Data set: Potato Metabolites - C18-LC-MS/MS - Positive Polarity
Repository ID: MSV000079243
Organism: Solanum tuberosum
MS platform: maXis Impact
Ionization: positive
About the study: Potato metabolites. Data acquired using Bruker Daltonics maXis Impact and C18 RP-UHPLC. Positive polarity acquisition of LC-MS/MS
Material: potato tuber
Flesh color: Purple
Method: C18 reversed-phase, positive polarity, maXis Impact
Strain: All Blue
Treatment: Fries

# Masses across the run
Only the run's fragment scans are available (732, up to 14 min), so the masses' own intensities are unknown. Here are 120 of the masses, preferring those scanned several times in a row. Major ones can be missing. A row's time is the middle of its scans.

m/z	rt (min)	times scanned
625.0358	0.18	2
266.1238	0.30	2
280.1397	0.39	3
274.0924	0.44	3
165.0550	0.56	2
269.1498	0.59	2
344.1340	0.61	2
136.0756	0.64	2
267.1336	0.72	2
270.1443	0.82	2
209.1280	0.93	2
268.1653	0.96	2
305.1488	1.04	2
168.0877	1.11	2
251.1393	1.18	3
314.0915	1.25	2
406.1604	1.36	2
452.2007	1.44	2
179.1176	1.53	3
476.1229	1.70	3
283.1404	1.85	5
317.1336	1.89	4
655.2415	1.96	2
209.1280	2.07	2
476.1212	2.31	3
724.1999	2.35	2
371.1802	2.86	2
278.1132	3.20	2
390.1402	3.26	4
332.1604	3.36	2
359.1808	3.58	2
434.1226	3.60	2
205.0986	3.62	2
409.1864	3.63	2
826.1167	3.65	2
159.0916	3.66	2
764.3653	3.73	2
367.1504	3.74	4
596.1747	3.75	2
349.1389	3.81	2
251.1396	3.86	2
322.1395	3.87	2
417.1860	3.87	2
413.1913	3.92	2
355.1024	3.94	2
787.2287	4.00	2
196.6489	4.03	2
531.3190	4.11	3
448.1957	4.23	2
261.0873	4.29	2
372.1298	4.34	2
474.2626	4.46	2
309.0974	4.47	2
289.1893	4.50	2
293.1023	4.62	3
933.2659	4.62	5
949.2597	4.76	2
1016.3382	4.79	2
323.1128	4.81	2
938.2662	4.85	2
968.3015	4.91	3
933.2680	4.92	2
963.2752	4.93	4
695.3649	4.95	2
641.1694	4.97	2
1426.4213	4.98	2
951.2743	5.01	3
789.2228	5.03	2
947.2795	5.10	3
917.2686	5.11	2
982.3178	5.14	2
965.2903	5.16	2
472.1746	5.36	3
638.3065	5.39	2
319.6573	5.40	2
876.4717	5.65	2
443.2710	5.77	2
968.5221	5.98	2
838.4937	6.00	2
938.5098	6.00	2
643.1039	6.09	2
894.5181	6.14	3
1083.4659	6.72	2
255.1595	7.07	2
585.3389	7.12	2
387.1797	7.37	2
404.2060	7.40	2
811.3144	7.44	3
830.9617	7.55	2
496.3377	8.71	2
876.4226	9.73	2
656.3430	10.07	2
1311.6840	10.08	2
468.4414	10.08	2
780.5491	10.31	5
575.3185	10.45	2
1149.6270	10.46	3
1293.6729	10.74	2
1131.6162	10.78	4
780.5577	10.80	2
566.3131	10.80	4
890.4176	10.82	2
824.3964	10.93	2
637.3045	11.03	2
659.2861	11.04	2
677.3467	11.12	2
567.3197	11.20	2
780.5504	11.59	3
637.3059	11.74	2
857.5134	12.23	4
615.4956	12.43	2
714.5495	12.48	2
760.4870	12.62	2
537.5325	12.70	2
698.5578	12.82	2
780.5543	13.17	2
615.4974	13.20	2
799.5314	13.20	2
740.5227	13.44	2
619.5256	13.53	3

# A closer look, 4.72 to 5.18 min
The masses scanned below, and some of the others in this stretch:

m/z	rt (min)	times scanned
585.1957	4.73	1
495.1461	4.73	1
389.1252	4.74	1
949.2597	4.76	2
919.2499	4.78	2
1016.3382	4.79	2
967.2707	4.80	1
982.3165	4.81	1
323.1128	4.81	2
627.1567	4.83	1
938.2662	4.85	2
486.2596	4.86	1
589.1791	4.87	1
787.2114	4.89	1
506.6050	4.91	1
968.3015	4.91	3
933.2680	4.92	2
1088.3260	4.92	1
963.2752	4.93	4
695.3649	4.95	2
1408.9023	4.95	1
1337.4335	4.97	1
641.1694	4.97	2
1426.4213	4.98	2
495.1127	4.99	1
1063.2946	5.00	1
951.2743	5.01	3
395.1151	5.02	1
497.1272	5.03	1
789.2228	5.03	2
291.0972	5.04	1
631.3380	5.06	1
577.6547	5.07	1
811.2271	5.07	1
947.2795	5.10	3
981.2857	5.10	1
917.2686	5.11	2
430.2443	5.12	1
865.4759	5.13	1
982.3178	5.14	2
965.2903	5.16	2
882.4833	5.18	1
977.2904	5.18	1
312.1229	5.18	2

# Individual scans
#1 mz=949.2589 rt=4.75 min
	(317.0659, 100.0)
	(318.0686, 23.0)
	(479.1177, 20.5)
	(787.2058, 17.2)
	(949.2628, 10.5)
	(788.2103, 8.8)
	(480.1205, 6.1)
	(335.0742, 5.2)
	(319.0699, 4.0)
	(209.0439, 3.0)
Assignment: Tentatively COc1cc(-c2[o+]c3cc(O)cc(OC4OC(CO)C(O)C(O)C4O)c3cc2OC2OC(COC3OC(C)C(OC(=O)C=Cc4ccc(O)c(O)c4)C(O)C3O)C(O)C(O)C2O)cc(O)c1O or a related isomer (C43H49O24, [M]+).
Peak assignments:
317.0659: C16H13O7+
335.0742: C16H15O8+
479.1177: C22H23O12+
787.2058: C37H39O19+
949.2628: C43H49O24+ (precursor)
Ranked candidates for C43H49O24 [M]+:
COc1cc(-c2[o+]c3cc(O)cc(OC4OC(CO)C(O)C(O)C4O)c3cc2OC2OC(COC3OC(C)C(OC(=O)C=Cc4ccc(O)c(O)c4)C(O)C3O)C(O)C(O)C2O)cc(O)c1O, p=38%
COc1cc(-c2[o+]c3cc(O)cc(OC4OC(CO)C(O)C(O)C4O)c3cc2OC2OC(COC3OC(C)C(O)C(O)C3O)C(O)C(OC(=O)C=Cc3ccc(O)c(O)c3)C2O)cc(O)c1O, p=6%
not listed, p=56%

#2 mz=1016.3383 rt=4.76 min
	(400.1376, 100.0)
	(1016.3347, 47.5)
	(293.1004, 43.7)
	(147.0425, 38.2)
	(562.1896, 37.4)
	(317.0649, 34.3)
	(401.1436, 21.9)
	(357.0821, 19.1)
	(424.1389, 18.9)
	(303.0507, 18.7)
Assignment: Ion formula probably C48H58NO23+. This scan alone may not settle the call.
Peak assignments:
147.0425: C9H7O2+
293.1004: C15H17O6+
303.0507: C15H11O7+
317.0649: C16H13O7+
357.0821: C15H17O10+
400.1376: C21H22NO7+
424.1389: C23H22NO7+
1016.3347: C48H58NO23+ (precursor)

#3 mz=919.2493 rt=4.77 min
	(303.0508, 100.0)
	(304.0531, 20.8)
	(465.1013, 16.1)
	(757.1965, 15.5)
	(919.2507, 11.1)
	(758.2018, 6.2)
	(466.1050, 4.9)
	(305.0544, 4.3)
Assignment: Tentatively Delphinidin-3-coumaroyl rutinoside-5-glucoside, CC1OC(OCC2OC(Oc3cc4c(OC5OC(CO)C(O)C(O)C5O)cc(O)cc4[o+]c3-c3cc(O)c(O)c(O)c3)C(O)C(O)C2O)C(O)C(O)C1OC(=O)C=Cc1ccc(O)cc1 or a related isomer (C42H47O23, [M]+).
Peak assignments:
303.0508: C15H11O7+
465.1013: C21H21O12+
757.1965: C36H37O18+
919.2507: C42H47O23+ (precursor)

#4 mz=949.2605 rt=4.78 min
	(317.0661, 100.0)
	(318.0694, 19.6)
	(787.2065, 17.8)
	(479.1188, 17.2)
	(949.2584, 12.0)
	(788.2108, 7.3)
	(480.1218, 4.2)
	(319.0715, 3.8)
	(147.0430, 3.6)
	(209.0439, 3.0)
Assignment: Tentatively COc1cc(-c2[o+]c3cc(O)cc(OC4OC(CO)C(O)C(O)C4O)c3cc2OC2OC(COC3OC(C)C(OC(=O)C=Cc4ccc(O)c(O)c4)C(O)C3O)C(O)C(O)C2O)cc(O)c1O or a related isomer (C43H49O24, [M]+). Class: Flavonoids.
Peak assignments:
317.0661: C16H13O7+
787.2065: C37H39O19+
949.2584: C43H49O24+ (precursor)
Ranked candidates for C43H49O24 [M]+:
COc1cc(-c2[o+]c3cc(O)cc(OC4OC(CO)C(O)C(O)C4O)c3cc2OC2OC(COC3OC(C)C(OC(=O)C=Cc4ccc(O)c(O)c4)C(O)C3O)C(O)C(O)C2O)cc(O)c1O, p=38%
COc1cc(-c2[o+]c3cc(O)cc(OC4OC(CO)C(O)C(O)C4O)c3cc2OC2OC(COC3OC(C)C(O)C(O)C3O)C(O)C(OC(=O)C=Cc3ccc(O)c(O)c3)C2O)cc(O)c1O, p=6%
not listed, p=56%

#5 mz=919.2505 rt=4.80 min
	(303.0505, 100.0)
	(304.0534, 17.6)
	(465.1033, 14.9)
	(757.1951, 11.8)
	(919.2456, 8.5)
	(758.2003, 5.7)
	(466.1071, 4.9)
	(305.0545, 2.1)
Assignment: Tentatively Delphinidin-3-coumaroyl rutinoside-5-glucoside, CC1OC(OCC2OC(Oc3cc4c(OC5OC(CO)C(O)C(O)C5O)cc(O)cc4[o+]c3-c3cc(O)c(O)c(O)c3)C(O)C(O)C2O)C(O)C(O)C1OC(=O)C=Cc1ccc(O)cc1 or a related isomer (C42H47O23, [M]+).
Peak assignments:
303.0505: C15H11O7+
757.1951: C36H37O18+
919.2456: C42H47O23+ (precursor)

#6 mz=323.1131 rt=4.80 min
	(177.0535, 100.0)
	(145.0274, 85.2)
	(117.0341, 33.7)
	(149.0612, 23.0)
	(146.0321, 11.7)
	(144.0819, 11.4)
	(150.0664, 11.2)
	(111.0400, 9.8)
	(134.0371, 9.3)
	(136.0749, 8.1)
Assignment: Tentatively COc1cc(C=CC(=O)OC2C(C)OC(O)C(O)C2O)ccc1O or a related isomer (C16H20O8, [M+H-H2O]+).
Peak assignments:
117.0341: C8H5O+
145.0274: C9H5O2+
149.0612: C9H9O2+
177.0535: C10H9O3+
Ranked candidates for C16H20O8 [M+H-H2O]+:
COc1cc(C=CC(=O)OC2C(C)OC(O)C(O)C2O)ccc1O, p=40%
COc1cc(C=CC(=O)OC2C(O)C(C)OC(O)C2O)ccc1O, p=6%
COc1cc(C=CC(=O)OC2C(O)OC(C)C(O)C2O)ccc1O, p=6%
not listed, p=48%

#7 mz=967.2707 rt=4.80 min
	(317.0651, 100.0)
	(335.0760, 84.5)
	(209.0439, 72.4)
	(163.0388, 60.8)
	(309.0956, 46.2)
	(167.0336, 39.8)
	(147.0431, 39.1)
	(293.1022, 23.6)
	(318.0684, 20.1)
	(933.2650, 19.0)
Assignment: Likely formula C43H50O25 ([M+H]+, ion C43H51O25+).
Peak assignments:
147.0431: C9H7O2+
163.0388: C9H7O3+
167.0336: C8H7O4+
209.0439: C10H9O5+
293.1022: C15H17O6+
309.0956: C15H17O7+
317.0651: C16H13O7+
335.0760: C16H15O8+

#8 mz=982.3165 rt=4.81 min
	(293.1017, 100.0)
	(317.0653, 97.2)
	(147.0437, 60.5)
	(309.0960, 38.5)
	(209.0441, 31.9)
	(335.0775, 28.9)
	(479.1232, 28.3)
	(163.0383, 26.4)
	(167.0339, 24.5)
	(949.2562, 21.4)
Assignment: Ion formula probably C44H56NO24+. This ion alone may not settle the call.
Peak assignments:
147.0437: C9H7O2+
163.0383: C9H7O3+
167.0339: C8H7O4+
209.0441: C10H9O5+
293.1017: C15H17O6+
309.0960: C15H17O7+
317.0653: C16H13O7+
335.0775: C16H15O8+

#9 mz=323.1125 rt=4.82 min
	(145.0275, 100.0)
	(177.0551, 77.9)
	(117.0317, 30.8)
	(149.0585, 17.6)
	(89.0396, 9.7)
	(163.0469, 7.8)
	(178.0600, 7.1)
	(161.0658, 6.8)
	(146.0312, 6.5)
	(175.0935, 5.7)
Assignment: Tentatively COc1cc(C=CC(=O)OC2C(C)OC(O)C(O)C2O)ccc1O or a related isomer (C16H20O8, [M+H-H2O]+). Class: Cinnamic acids and derivatives.
Peak assignments:
89.0396: C7H5+
117.0317: C8H5O+
145.0275: C9H5O2+
149.0585: C9H9O2+
177.0551: C10H9O3+
Ranked candidates for C16H20O8 [M+H-H2O]+:
COc1cc(C=CC(=O)OC2C(C)OC(O)C(O)C2O)ccc1O, p=40%
COc1cc(C=CC(=O)OC2C(O)C(C)OC(O)C2O)ccc1O, p=6%
COc1cc(C=CC(=O)OC2C(O)OC(C)C(O)C2O)ccc1O, p=6%
not listed, p=48%

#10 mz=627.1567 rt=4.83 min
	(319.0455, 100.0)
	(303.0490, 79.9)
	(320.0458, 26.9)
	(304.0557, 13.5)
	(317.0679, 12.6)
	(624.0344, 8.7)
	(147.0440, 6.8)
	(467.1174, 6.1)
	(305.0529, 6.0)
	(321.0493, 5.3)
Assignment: Composition C27H31O17+; not identified further.
Peak assignments:
147.0440: C9H7O2+
303.0490: C15H11O7+
319.0455: C15H11O8+
467.1174: C21H23O12+

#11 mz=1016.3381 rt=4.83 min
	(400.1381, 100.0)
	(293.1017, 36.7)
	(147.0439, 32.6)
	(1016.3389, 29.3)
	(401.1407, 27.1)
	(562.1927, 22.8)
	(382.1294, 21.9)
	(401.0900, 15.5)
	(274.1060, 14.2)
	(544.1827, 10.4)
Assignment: Ion formula probably C48H58NO23+. Class: Flavonoids.
Peak assignments:
147.0439: C9H7O2+
274.1060: C15H16NO4+
293.1017: C15H17O6+
382.1294: C21H20NO6+
400.1381: C21H22NO7+
1016.3389: C48H58NO23+ (precursor)

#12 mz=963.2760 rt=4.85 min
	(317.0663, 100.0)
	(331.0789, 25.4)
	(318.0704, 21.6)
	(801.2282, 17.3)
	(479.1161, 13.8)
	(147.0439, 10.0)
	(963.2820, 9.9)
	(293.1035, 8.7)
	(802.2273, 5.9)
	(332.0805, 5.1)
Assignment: Tentatively COc1cc(C=CC(=O)OC2C(C)OC(OCC3OC(Oc4cc5c(OC6OC(CO)C(O)C(O)C6O)cc(O)cc5[o+]c4-c4cc(O)c(O)c(OC)c4)C(O)C(O)C3O)C(O)C2O)ccc1O or a related isomer (C44H51O24, [M]+). Class: Flavonoids.
Peak assignments:
147.0439: C9H7O2+
293.1035: C15H17O6+
317.0663: C16H13O7+
331.0789: C17H15O7+
963.2820: C44H51O24+ (precursor)
Ranked candidates for C44H51O24 [M]+:
COc1cc(C=CC(=O)OC2C(C)OC(OCC3OC(Oc4cc5c(OC6OC(CO)C(O)C(O)C6O)cc(O)cc5[o+]c4-c4cc(O)c(O)c(OC)c4)C(O)C(O)C3O)C(O)C2O)ccc1O, p=33%
COc1ccc(C=CC(=O)OC2C(C)OC(OCC3OC(Oc4cc5c(OC6OC(CO)C(O)C(O)C6O)cc(O)cc5[o+]c4-c4cc(O)c(O)c(OC)c4)C(O)C(O)C3O)C(O)C2O)cc1O, p=4%
COc1cc(C=CC(=O)OC2C(O)C(C)OC(OC3C(CO)OC(Oc4cc5c(OC6OC(CO)C(O)C(O)C6O)cc(O)cc5[o+]c4-c4cc(O)c(O)c(OC)c4)C(O)C3O)C2O)ccc1O, p=4%
not listed, p=59%

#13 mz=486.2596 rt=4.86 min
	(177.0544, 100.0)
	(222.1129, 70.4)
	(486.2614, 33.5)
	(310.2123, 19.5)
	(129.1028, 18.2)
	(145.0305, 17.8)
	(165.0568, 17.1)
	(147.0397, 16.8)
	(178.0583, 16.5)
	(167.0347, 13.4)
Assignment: Likely formula C26H35N3O6 ([M+H]+, ion C26H36N3O6+).
Peak assignments:
129.1028: C6H13N2O+
147.0397: C4H7N2O4+
167.0347: C8H7O4+
177.0544: C10H9O3+
222.1129: C12H16NO3+
310.2123: C16H28N3O3+
486.2614: C26H36N3O6+ (precursor)
Ranked candidates:
COc1ccc(C=CC(=O)NCCCCCCNC(=O)C=Cc2ccc(OC)c(O)c2)cc1O as [M+NH4]+, p=14%
COc1cc(C=CC(=O)NCCCCCCNC(=O)C=Cc2ccc(O)c(OC)c2)ccc1O as [M+NH4]+, p=12%
COc1cc(C=CC(=O)NCCCCNCCCNC(=O)CCc2ccc(O)c(O)c2)ccc1O as [M+H]+ (in silico), p=11%
not listed, p=63%

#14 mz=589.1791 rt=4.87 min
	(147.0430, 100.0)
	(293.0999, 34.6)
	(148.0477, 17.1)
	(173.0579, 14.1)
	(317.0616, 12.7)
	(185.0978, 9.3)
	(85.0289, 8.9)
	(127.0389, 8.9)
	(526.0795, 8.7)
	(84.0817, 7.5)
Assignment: Fragments with one fitting formula: 85.0289 C4H5O2+, 84.0817 C5H10N+.

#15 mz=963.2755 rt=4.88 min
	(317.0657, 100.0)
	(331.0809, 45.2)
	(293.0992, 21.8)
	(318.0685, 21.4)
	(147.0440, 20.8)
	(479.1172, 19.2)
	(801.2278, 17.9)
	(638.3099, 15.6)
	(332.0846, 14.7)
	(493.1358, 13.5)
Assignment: Tentatively COc1cc(C=CC(=O)OC2C(C)OC(OCC3OC(Oc4cc5c(OC6OC(CO)C(O)C(O)C6O)cc(O)cc5[o+]c4-c4cc(O)c(O)c(OC)c4)C(O)C(O)C3O)C(O)C2O)ccc1O or a related isomer (C44H51O24, [M]+).
Peak assignments:
147.0440: C9H7O2+
293.0992: C15H17O6+
317.0657: C16H13O7+
331.0809: C17H15O7+
479.1172: C22H23O12+
Ranked candidates for C44H51O24 [M]+:
COc1cc(C=CC(=O)OC2C(C)OC(OCC3OC(Oc4cc5c(OC6OC(CO)C(O)C(O)C6O)cc(O)cc5[o+]c4-c4cc(O)c(O)c(OC)c4)C(O)C(O)C3O)C(O)C2O)ccc1O, p=8%
COc1ccc(C=CC(=O)OC2C(C)OC(OCC3OC(Oc4cc5c(OC6OC(CO)C(O)C(O)C6O)cc(O)cc5[o+]c4-c4cc(O)c(O)c(OC)c4)C(O)C(O)C3O)C(O)C2O)cc1O, p=4%
not listed, p=88%

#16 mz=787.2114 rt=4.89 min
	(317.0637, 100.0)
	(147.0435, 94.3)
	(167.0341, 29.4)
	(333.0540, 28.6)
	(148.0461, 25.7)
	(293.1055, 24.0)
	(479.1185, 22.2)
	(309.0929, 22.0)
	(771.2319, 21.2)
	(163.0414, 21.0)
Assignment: Ion formula probably C37H39O19+.
Peak assignments:
147.0435: C9H7O2+
167.0341: C8H7O4+
309.0929: C22H13O2+
317.0637: C16H13O7+
Ranked candidates:
Petunidin 3-(6''-p-coumarylglucoside)-5-glucoside, COc1cc(-c2[o+]c3cc(O)cc(OC4OC(CO)C(O)C(O)C4O)c3cc2OC2OC(COC(=O)C=Cc3ccc(O)cc3)C(O)C(O)C2O)cc(O)c1O as [M]+, p=21%
COc1cc(-c2oc3cc(OC4OC(C)C(O)C(O)C4O)cc(O)c3c(=O)c2OC2OC(COC(=O)C=Cc3ccc(O)c(O)c3)C(O)C(O)C2O)ccc1O as [M+H]+, p=4%
not listed, p=75%

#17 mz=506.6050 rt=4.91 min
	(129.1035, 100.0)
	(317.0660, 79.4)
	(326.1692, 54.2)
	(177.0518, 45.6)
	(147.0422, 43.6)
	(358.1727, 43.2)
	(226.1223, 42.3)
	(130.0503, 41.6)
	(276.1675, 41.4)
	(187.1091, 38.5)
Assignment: Fragments with one fitting formula: 129.1035 C6H13N2O+.

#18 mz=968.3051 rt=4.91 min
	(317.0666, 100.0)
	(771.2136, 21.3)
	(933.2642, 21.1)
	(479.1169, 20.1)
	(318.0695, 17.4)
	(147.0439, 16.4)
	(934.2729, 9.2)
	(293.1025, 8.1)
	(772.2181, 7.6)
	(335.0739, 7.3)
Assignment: Ion formula probably C43H54NO24+.
Peak assignments:
147.0439: C9H7O2+
293.1025: C15H17O6+
317.0666: C16H13O7+
335.0739: C16H15O8+
479.1169: C22H23O12+
933.2642: C43H49O23+

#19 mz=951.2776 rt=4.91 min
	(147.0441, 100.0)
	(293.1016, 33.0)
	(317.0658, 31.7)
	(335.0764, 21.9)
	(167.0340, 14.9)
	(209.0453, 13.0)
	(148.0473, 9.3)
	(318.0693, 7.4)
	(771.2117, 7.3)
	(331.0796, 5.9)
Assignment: Likely formula C43H50O24 ([M+H]+, ion C43H51O24+). Class: Flavonoids.
Peak assignments:
147.0441: C9H7O2+
167.0340: C8H7O4+
209.0453: C10H9O5+
293.1016: C15H17O6+
317.0658: C16H13O7+
331.0796: C17H15O7+
335.0764: C16H15O8+
771.2117: C37H39O18+

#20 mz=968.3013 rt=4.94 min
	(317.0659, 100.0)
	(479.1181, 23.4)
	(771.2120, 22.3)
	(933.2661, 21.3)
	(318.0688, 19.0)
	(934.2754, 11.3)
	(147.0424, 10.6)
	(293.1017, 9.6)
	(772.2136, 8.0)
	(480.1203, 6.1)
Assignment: Ion formula probably C43H54NO24+.
Peak assignments:
147.0424: C9H7O2+
293.1017: C15H17O6+
317.0659: C16H13O7+
479.1181: C22H23O12+
933.2661: C43H49O23+

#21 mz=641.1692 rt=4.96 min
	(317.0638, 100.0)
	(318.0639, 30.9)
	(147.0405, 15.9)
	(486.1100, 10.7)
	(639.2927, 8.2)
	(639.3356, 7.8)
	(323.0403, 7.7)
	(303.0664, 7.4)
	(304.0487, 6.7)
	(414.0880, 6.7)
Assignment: Composition C28H33O17+; not identified further. Class: Flavonoids.
Peak assignments:
303.0664: C19H11O4+
317.0638: C16H13O7+
323.0403: C14H11O9+

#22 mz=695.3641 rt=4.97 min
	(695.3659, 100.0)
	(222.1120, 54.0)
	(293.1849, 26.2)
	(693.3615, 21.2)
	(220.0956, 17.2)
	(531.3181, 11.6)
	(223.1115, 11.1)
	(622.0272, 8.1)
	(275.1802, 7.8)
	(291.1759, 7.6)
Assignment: Likely formula C37H50N4O9 ([M+H]+, ion C37H51N4O9+). Class: Phenols.
Peak assignments:
220.0956: C12H14NO3+
222.1120: C12H16NO3+
223.1115: C16H15O+
275.1802: C21H23+
291.1759: C21H23O+
293.1849: C16H25N2O3+
Ranked candidates for C37H50N4O9 [M+H]+:
O=C(CCc1ccc(O)c(O)c1)NCCCNCCCCN(CCCNC(=O)CCc1ccc(O)c(O)c1)C(=O)CCc1ccc(O)c(O)c1 (in silico), p=11%
NCCCN(CCCCN(CCCNC(=O)CCc1ccc(O)c(O)c1)C(=O)CCc1ccc(O)c(O)c1)C(=O)CCc1ccc(O)c(O)c1, p=6%
not listed, p=83%

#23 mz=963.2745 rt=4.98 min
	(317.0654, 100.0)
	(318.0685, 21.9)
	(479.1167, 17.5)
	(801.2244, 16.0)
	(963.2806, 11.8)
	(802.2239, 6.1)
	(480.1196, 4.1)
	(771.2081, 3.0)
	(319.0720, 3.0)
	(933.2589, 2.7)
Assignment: Tentatively COc1cc(C=CC(=O)OC2C(C)OC(OCC3OC(Oc4cc5c(OC6OC(CO)C(O)C(O)C6O)cc(O)cc5[o+]c4-c4cc(O)c(O)c(OC)c4)C(O)C(O)C3O)C(O)C2O)ccc1O or a related isomer (C44H51O24, [M]+).
Peak assignments:
317.0654: C16H13O7+
801.2244: C38H41O19+
963.2806: C44H51O24+ (precursor)
Ranked candidates for C44H51O24 [M]+:
COc1cc(C=CC(=O)OC2C(C)OC(OCC3OC(Oc4cc5c(OC6OC(CO)C(O)C(O)C6O)cc(O)cc5[o+]c4-c4cc(O)c(O)c(OC)c4)C(O)C(O)C3O)C(O)C2O)ccc1O, p=33%
COc1ccc(C=CC(=O)OC2C(C)OC(OCC3OC(Oc4cc5c(OC6OC(CO)C(O)C(O)C6O)cc(O)cc5[o+]c4-c4cc(O)c(O)c(OC)c4)C(O)C(O)C3O)C(O)C2O)cc1O, p=4%
COc1cc(C=CC(=O)OC2C(O)C(C)OC(OC3C(CO)OC(Oc4cc5c(OC6OC(CO)C(O)C(O)C6O)cc(O)cc5[o+]c4-c4cc(O)c(O)c(OC)c4)C(O)C3O)C2O)ccc1O, p=4%
not listed, p=59%

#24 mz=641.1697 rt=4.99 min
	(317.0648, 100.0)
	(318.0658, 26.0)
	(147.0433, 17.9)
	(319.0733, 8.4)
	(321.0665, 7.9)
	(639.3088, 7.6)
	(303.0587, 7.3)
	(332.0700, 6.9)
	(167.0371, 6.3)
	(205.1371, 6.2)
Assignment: Likely formula C28H32O17 ([M+H]+, ion C28H33O17+). Class: Flavonoids.
Peak assignments:
147.0433: C9H7O2+
317.0648: C16H13O7+

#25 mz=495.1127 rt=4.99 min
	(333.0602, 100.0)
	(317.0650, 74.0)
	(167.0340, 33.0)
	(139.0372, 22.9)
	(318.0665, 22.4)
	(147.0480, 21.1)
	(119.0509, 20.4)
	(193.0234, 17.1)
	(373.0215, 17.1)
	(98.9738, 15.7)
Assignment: Likely formula C22H22O13 ([M+H]+, ion C22H23O13+). This scan alone may not settle the call.
Peak assignments:
139.0372: C7H7O3+
167.0340: C8H7O4+
317.0650: C16H13O7+
333.0602: C16H13O8+

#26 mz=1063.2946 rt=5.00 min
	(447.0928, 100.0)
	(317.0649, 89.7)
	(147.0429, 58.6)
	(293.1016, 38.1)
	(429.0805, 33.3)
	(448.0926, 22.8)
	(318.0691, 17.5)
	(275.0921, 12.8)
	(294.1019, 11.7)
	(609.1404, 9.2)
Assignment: Ion formula probably C48H55O27+.
Peak assignments:
147.0429: C9H7O2+
275.0921: C15H15O5+
293.1016: C15H17O6+
317.0649: C16H13O7+
429.0805: C21H17O10+

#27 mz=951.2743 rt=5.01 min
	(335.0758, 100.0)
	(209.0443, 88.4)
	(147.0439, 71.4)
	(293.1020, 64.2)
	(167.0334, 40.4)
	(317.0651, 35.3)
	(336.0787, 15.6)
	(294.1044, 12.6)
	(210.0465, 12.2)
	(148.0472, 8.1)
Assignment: Likely formula C43H50O24 ([M+H]+, ion C43H51O24+).
Peak assignments:
147.0439: C9H7O2+
167.0334: C8H7O4+
209.0443: C10H9O5+
293.1020: C15H17O6+
317.0651: C16H13O7+
335.0758: C16H15O8+

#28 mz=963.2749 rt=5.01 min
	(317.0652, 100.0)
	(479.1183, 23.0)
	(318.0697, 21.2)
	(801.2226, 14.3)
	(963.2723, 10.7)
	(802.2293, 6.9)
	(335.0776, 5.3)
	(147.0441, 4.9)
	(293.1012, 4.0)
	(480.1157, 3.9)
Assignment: Tentatively COc1cc(C=CC(=O)OC2C(C)OC(OCC3OC(Oc4cc5c(OC6OC(CO)C(O)C(O)C6O)cc(O)cc5[o+]c4-c4cc(O)c(O)c(OC)c4)C(O)C(O)C3O)C(O)C2O)ccc1O or a related isomer (C44H51O24, [M]+).
Peak assignments:
147.0441: C9H7O2+
293.1012: C15H17O6+
317.0652: C16H13O7+
335.0776: C16H15O8+
479.1183: C22H23O12+
801.2226: C38H41O19+
963.2723: C44H51O24+ (precursor)
Ranked candidates for C44H51O24 [M]+:
COc1cc(C=CC(=O)OC2C(C)OC(OCC3OC(Oc4cc5c(OC6OC(CO)C(O)C(O)C6O)cc(O)cc5[o+]c4-c4cc(O)c(O)c(OC)c4)C(O)C(O)C3O)C(O)C2O)ccc1O, p=33%
COc1ccc(C=CC(=O)OC2C(C)OC(OCC3OC(Oc4cc5c(OC6OC(CO)C(O)C(O)C6O)cc(O)cc5[o+]c4-c4cc(O)c(O)c(OC)c4)C(O)C(O)C3O)C(O)C2O)cc1O, p=4%
COc1cc(C=CC(=O)OC2C(O)C(C)OC(OC3C(CO)OC(Oc4cc5c(OC6OC(CO)C(O)C(O)C6O)cc(O)cc5[o+]c4-c4cc(O)c(O)c(OC)c4)C(O)C3O)C2O)ccc1O, p=4%
not listed, p=59%

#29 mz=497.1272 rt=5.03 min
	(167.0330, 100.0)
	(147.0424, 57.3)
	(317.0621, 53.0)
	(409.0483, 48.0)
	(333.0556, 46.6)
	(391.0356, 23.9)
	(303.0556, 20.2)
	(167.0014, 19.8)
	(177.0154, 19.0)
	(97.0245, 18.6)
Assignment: Precursor loses C6H12O6 to 317.0621.

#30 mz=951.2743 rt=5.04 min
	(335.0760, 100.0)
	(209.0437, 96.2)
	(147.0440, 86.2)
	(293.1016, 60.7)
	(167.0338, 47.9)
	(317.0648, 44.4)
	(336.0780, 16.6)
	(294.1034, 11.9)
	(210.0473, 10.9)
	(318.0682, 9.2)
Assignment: Likely formula C43H50O24 ([M+H]+, ion C43H51O24+).
Peak assignments:
147.0440: C9H7O2+
167.0338: C8H7O4+
209.0437: C10H9O5+
293.1016: C15H17O6+
317.0648: C16H13O7+
335.0760: C16H15O8+

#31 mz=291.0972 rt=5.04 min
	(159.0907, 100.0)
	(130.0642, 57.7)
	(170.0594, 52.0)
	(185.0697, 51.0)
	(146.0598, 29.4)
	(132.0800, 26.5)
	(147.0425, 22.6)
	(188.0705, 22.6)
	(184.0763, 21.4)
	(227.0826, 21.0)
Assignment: Tentatively Malonyltryptophan, O=C(O)CC(=O)NC(Cc1c[nH]c2ccccc12)C(=O)O (C14H14N2O5, [M+H]+).
Peak assignments:
130.0642: C9H8N+
132.0800: C9H10N+
146.0598: C9H8NO+
147.0425: C9H7O2+
159.0907: C10H11N2+
170.0594: C11H8NO+
184.0763: C12H10NO+
185.0697: C11H9N2O+
188.0705: C11H10NO2+
227.0826: C13H11N2O2+
Ranked candidates for C14H14N2O5 [M+H]+:
Malonyltryptophan, O=C(O)CC(=O)NC(Cc1c[nH]c2ccccc12)C(=O)O, p=65%
not listed, p=35%

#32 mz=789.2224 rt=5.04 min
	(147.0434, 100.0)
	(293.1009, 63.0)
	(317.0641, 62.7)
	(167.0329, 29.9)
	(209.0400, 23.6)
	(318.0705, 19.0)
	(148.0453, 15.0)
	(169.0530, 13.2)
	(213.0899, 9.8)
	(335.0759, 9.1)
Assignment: Likely formula C37H40O19 ([M+H]+, ion C37H41O19+).
Peak assignments:
147.0434: C9H7O2+
167.0329: C8H7O4+
213.0899: C14H13O2+
293.1009: C15H17O6+
317.0641: C16H13O7+
335.0759: C16H15O8+

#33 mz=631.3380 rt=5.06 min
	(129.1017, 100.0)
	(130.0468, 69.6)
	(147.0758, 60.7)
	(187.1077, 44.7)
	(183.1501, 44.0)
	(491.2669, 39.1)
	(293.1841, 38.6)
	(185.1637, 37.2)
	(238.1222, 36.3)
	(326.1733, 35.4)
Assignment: Not annotated.

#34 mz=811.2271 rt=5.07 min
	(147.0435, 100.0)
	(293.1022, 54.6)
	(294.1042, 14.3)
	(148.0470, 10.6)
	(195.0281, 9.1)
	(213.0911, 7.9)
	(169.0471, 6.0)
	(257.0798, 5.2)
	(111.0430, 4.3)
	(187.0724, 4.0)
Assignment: Ion formula probably C36H43O21+.
Peak assignments:
111.0430: C6H7O2+
147.0435: C9H7O2+
195.0281: C9H7O5+
213.0911: C14H13O2+
257.0798: C15H13O4+
293.1022: C15H17O6+

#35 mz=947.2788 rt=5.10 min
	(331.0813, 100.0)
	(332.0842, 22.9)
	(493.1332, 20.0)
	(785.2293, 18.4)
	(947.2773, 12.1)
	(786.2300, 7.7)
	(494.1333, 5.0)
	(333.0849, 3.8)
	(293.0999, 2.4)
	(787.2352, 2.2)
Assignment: Composition C44H51O23+; not identified further.
Peak assignments:
331.0813: C17H15O7+
493.1332: C23H25O12+
785.2293: C38H41O18+
947.2773: C44H51O23+ (precursor)

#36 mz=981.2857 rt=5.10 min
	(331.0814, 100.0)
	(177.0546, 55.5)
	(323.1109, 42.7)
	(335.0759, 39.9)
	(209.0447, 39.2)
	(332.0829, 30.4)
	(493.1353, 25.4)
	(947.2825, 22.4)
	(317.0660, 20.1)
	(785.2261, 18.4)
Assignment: Ion formula probably C44H53O25+.
Peak assignments:
177.0546: C10H9O3+
209.0447: C10H9O5+
317.0660: C16H13O7+
323.1109: C16H19O7+
331.0814: C17H15O7+
335.0759: C16H15O8+

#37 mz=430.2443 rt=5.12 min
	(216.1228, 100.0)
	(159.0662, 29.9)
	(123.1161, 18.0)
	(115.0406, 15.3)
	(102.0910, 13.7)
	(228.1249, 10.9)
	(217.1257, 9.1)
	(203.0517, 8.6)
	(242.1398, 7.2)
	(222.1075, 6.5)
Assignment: Likely COC(=O)CCC(=O)OCCN1C(C)(C)CC(OC(=O)CCC(=O)OC)CC1(C)C (C21H35NO8, [M+H]+). This scan alone may not settle the call.
Peak assignments:
102.0910: C5H12NO+
123.1161: C9H15+
159.0662: C7H11O4+ (piece *CCOC(=O)CCC(=O)OC)
216.1228: C10H18NO4+
228.1249: C11H18NO4+
242.1398: C12H20NO4+
Ranked candidates for C21H35NO8 [M+H]+:
COC(=O)CCC(=O)OCCN1C(C)(C)CC(OC(=O)CCC(=O)OC)CC1(C)C, p=72%
not listed, p=28%

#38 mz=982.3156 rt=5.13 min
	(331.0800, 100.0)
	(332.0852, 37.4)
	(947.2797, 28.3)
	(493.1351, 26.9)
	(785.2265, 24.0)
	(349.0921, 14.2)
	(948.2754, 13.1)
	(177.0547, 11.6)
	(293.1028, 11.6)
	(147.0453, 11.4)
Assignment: Ion formula probably C44H56NO24+. This ion alone may not settle the call.
Peak assignments:
147.0453: C9H7O2+
177.0547: C10H9O3+
293.1028: C15H17O6+
331.0800: C17H15O7+
349.0921: C17H17O8+
947.2797: C44H51O23+
948.2754: C43H50NO23+

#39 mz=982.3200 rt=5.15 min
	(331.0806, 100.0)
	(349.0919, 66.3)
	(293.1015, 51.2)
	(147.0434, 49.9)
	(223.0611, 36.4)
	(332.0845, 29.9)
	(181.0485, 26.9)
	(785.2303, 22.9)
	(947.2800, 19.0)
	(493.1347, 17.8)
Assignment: Ion formula probably C44H56NO24+. This ion alone may not settle the call.
Peak assignments:
147.0434: C9H7O2+
181.0485: C9H9O4+
223.0611: C11H11O5+
293.1015: C15H17O6+
331.0806: C17H15O7+
349.0919: C17H17O8+
947.2800: C44H51O23+

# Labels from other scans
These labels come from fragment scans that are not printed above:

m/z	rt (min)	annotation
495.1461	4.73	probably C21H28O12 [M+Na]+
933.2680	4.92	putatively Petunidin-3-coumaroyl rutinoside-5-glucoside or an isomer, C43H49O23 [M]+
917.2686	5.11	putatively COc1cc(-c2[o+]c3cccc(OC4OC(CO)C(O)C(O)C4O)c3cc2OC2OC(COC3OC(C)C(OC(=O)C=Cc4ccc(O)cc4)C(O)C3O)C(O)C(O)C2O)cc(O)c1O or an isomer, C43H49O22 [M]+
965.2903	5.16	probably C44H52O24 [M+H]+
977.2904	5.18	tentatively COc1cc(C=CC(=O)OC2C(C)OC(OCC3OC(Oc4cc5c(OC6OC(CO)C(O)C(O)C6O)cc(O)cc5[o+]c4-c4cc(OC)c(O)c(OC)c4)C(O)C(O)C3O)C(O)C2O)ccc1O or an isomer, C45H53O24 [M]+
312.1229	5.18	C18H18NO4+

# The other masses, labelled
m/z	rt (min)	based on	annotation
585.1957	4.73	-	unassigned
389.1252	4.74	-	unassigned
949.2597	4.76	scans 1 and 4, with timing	tentatively COc1cc(-c2[o+]c3cc(O)cc(OC4OC(CO)C(O)C(O)C4O)c3cc2OC2OC(COC3OC(C)C(OC(=O)C=Cc4ccc(O)c(O)c4)C(O)C3O)C(O)C(O)C2O)cc(O)c1O or an isomer, C43H49O24 [M]+, though it may just be [M+H-H2O]+ of the molecule that gives 967.2707 (C43H50O25)
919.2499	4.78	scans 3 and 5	tentatively Delphinidin-3-coumaroyl rutinoside-5-glucoside or an isomer, C42H47O23 [M]+
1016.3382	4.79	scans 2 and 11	tentatively C48H58NO23+
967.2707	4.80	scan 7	probably C43H50O25 [M+H]+
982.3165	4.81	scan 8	tentatively C44H56NO24+
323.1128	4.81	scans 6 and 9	tentatively COc1cc(C=CC(=O)OC2C(C)OC(O)C(O)C2O)ccc1O or an isomer, C16H20O8 [M+H-H2O]+
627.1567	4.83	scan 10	C27H31O17+
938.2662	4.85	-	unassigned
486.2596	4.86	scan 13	probably C26H35N3O6 [M+H]+
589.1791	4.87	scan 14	unassigned
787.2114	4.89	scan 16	tentatively C37H39O19+
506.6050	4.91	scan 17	unassigned
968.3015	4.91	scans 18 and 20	tentatively C43H54NO24+
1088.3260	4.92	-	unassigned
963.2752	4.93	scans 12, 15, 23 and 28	tentatively COc1cc(C=CC(=O)OC2C(C)OC(OCC3OC(Oc4cc5c(OC6OC(CO)C(O)C(O)C6O)cc(O)cc5[o+]c4-c4cc(O)c(O)c(OC)c4)C(O)C(O)C3O)C(O)C2O)ccc1O or an isomer, C44H51O24 [M]+
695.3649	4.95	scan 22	probably C37H50N4O9 [M+H]+
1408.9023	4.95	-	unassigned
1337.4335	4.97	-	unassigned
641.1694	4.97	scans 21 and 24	probably C28H32O17 [M+H]+
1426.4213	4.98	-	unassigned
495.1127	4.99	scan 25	probably C22H22O13 [M+H]+
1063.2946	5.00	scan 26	tentatively C48H55O27+
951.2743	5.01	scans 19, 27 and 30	probably C43H50O24 [M+H]+
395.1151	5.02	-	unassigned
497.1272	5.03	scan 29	unassigned
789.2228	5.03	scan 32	probably C37H40O19 [M+H]+
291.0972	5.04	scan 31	tentatively Malonyltryptophan, C14H14N2O5 [M+H]+
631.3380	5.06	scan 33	unassigned
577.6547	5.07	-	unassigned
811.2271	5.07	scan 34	tentatively C36H43O21+
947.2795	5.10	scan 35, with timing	probably [M+H-H2O]+ of the molecule that gives 965.2903 (C44H52O24)
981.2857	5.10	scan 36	tentatively C44H53O25+
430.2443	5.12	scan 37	likely COC(=O)CCC(=O)OCCN1C(C)(C)CC(OC(=O)CCC(=O)OC)CC1(C)C, C21H35NO8 [M+H]+, usually a lab contaminant
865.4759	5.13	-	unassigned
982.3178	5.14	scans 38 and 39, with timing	probably [M+NH4]+ of the molecule that gives 965.2903 (C44H52O24)
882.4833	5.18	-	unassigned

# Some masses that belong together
- At 5.16 min, 3 masses probably come from one molecule, C44H52O24: 965.2903 [M+H]+, 982.3178 [M+NH4]+ and 947.2795 [M+H-H2O]+.